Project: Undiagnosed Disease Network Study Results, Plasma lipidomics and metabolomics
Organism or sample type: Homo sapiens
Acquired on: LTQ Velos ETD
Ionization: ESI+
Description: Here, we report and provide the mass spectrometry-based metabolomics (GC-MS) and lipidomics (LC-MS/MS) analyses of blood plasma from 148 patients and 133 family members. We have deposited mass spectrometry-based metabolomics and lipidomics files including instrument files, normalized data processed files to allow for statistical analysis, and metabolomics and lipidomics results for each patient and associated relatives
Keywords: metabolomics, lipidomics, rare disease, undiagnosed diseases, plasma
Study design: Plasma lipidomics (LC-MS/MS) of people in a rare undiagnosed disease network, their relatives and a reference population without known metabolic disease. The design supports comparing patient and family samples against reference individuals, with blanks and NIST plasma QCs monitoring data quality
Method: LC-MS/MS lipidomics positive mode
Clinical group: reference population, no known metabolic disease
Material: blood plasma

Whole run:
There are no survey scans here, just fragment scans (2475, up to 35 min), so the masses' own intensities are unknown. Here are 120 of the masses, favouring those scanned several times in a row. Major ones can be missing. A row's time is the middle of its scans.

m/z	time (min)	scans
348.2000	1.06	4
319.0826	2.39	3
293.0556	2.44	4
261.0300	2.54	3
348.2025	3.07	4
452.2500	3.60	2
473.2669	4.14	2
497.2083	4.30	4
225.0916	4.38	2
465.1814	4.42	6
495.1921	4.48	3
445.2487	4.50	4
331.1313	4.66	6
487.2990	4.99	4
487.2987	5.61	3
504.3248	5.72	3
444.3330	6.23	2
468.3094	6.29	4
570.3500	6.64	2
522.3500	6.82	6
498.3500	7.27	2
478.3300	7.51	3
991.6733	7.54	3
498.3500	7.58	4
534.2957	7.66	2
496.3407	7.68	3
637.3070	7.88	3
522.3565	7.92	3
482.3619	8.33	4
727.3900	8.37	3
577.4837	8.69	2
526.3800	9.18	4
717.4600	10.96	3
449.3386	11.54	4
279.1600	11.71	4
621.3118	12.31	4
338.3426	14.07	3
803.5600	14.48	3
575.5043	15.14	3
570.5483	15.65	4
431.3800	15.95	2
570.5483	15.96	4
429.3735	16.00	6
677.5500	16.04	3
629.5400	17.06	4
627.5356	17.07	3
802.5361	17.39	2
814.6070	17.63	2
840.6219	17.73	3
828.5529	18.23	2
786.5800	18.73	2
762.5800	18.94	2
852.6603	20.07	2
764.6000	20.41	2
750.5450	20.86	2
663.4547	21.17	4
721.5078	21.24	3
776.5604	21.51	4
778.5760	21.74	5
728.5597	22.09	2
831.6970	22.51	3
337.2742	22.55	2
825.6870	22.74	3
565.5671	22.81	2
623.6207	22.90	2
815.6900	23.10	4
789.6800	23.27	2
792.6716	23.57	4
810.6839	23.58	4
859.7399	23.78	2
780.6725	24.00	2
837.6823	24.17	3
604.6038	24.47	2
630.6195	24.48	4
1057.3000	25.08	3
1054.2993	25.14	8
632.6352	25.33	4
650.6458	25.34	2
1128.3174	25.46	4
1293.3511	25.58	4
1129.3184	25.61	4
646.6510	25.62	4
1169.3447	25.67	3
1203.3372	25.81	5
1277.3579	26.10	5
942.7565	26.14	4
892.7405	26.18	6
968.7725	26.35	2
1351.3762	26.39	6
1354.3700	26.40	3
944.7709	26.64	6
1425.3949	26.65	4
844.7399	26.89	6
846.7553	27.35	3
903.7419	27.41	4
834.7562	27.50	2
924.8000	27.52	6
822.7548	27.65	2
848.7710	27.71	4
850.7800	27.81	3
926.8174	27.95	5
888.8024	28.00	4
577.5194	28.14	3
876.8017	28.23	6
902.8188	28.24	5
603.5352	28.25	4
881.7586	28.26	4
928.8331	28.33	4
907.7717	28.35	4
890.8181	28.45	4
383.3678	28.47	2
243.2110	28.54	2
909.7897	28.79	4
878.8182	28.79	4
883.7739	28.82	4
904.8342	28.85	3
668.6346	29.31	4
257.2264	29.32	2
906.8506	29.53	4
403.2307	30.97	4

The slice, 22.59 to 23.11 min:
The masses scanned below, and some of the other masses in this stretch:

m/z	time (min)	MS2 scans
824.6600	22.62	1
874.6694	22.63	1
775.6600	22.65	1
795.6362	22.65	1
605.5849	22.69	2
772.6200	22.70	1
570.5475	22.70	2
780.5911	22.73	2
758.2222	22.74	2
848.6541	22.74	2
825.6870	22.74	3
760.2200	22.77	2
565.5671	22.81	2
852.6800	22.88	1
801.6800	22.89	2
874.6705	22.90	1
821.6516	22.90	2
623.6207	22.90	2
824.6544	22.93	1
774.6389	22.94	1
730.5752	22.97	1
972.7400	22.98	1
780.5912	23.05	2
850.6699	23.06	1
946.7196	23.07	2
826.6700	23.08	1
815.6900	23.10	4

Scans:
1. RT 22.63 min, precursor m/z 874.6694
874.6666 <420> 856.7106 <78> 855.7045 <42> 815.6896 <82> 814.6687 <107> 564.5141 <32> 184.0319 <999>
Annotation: Likely the lipid PC O-44:7 (C52H92NO7P, [M+H]+). This scan alone may not settle the call.

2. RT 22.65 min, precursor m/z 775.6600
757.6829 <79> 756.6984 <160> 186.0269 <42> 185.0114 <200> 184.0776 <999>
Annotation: Ion formula probably C44H90N2O6P+. What was isolated is the M+2 isotope of that ion.

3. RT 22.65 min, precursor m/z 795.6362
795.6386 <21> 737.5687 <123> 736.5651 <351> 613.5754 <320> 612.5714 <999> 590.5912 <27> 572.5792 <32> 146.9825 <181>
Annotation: C44H89N2NaO6P+; most likely C44H89N2O6P as [M+Na]+. No structure assigned. Class: Sphingolipids.
Peak assignments: 795.6386: C44H89N2NaO6P+ (precursor); 736.5651: C41H80NNaO6P+ (C3H9N lost); 146.9825: C2H5NaO4P+

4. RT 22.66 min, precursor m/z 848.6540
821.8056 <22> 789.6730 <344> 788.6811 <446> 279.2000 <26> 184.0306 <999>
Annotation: C50H91NO7P+; most likely C50H90NO7P as [M+H]+. No structure assigned. This scan alone may not settle the call.

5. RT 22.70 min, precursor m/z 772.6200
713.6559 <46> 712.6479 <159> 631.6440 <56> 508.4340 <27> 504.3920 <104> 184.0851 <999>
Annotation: Ion formula probably C44H87NO7P+.

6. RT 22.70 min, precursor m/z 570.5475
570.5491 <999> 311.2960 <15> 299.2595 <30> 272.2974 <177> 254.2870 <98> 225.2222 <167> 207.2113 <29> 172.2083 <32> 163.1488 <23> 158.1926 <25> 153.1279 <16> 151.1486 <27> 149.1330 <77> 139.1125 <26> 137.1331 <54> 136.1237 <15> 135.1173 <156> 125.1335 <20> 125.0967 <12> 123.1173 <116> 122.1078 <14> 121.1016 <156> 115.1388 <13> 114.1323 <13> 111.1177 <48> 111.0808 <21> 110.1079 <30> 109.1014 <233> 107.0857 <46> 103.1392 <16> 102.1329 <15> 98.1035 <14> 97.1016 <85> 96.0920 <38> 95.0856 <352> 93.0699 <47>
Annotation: Ion formula probably C35H72NO4+. This scan alone may not settle the call.
Peak assignments: 570.5491: C35H72NO4+ (precursor); 311.2960: C20H39O2+; 299.2595: C18H35O3+; 225.2222: C15H29O+; 207.2113: C15H27+; 163.1488: C12H19+; 153.1279: C10H17O+; 151.1486: C11H19+; 149.1330: C11H17+; 139.1125: C9H15O+; 137.1331: C10H17+; 135.1173: C10H15+; 125.1335: C9H17+; 123.1173: C9H15+; 121.1016: C9H13+; 111.1177: C8H15+; 111.0808: C7H11O+; 109.1014: C8H13+; 107.0857: C8H11+; 97.1016: C7H13+; 95.0856: C7H11+; 93.0699: C7H9+

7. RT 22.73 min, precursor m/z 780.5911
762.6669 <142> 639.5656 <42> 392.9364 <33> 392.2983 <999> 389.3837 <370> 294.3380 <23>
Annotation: Ion formula probably C45H83NO7P+.

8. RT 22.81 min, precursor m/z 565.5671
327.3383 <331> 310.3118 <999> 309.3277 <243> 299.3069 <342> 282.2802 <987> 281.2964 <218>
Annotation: Likely N-[2-(hexadecanoylamino)ethyl]octadecanamide, CCCCCCCCCCCCCCCCCC(=O)NCCNC(=O)CCCCCCCCCCCCCCC or a close isomer (C36H72N2O2, [M+H]+).
Peak assignments: 327.3383: C20H43N2O+; 310.3118: C20H40NO+; 309.3277: C20H41N2+; 299.3069: C18H39N2O+; 282.2802: C18H36NO+; 281.2964: C18H37N2+

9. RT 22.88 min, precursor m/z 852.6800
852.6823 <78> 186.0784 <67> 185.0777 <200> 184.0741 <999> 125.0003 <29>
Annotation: A weak lead: PC O-42:5, C50H92NO7P, [M+H]+. What was isolated is the M+2 isotope of that ion.

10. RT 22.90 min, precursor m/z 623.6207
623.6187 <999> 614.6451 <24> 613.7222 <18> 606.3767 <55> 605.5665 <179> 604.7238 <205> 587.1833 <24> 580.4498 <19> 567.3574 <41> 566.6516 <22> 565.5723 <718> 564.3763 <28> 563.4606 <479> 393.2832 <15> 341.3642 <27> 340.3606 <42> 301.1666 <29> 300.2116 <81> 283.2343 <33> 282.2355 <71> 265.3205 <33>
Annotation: Likely inorganic or metal-containing ion. This scan alone may not settle the call.

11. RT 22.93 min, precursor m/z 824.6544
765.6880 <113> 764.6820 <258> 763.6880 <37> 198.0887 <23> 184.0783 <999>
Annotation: Ion formula probably C48H91NO7P+. Some main peaks are unassigned, so the spectrum may be mixed.

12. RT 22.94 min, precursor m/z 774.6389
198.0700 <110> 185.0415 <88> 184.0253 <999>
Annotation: Ion formula probably C44H89NO7P+. This scan alone may not settle the call.

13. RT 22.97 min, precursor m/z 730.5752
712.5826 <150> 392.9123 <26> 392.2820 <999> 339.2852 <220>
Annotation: Composition C41H81NO7P+; not identified further. Class: Glycerophospholipids. This scan alone may not settle the call.
Peak assignments: 392.2820: C23H38NO4+

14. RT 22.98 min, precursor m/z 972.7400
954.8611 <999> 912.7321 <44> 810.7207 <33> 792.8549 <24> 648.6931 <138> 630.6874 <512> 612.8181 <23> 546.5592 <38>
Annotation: Composition C54H102NO13+; not identified further. This scan alone may not settle the call. Some main peaks are unassigned, so the spectrum may be mixed.

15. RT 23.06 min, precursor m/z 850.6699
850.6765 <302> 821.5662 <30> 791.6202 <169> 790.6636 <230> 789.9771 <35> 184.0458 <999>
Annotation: Ion formula probably C50H93NO7P+. This scan alone may not settle the call.

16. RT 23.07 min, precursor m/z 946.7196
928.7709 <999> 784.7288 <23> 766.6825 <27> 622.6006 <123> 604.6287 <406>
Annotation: Composition C52H100NO13+; not identified further. This scan alone may not settle the call. Some main peaks are unassigned, so the spectrum may be mixed.

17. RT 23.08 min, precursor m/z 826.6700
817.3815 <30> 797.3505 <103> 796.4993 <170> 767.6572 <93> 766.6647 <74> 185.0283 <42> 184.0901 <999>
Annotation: Ion formula probably C48H93NO7P+. This scan alone may not settle the call.

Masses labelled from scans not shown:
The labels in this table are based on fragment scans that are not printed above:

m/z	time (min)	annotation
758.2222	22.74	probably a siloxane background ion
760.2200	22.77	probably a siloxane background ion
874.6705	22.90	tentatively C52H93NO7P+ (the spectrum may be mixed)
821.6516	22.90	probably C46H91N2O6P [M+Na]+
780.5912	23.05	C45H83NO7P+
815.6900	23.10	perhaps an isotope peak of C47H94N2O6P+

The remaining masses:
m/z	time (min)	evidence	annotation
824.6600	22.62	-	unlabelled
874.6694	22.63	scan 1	likely PC O-44:7, C52H92NO7P [M+H]+
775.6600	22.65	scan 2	perhaps an isotope peak of C44H90N2O6P+
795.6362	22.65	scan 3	probably C44H89N2O6P [M+Na]+
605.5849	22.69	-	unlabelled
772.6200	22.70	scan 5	tentatively C44H87NO7P+
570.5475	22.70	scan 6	tentatively C35H72NO4+
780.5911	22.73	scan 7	tentatively C45H83NO7P+
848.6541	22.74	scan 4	probably C50H90NO7P [M+H]+
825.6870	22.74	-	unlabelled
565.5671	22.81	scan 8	likely N-[2-(hexadecanoylamino)ethyl]octadecanamide or an isomer, C36H72N2O2 [M+H]+, usually a lab contaminant
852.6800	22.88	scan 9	perhaps an isotope peak of C50H93NO7P+
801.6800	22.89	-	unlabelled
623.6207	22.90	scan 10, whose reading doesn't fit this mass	unlabelled
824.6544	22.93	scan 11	tentatively C48H91NO7P+ (the spectrum may be mixed)
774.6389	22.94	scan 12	tentatively C44H89NO7P+
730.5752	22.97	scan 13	probably C41H81NO7P+
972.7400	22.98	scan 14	probably C54H102NO13+ (the spectrum may be mixed)
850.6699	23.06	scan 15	tentatively C50H93NO7P+
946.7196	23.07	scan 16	probably C52H100NO13+ (the spectrum may be mixed)
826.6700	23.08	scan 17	tentatively C48H93NO7P+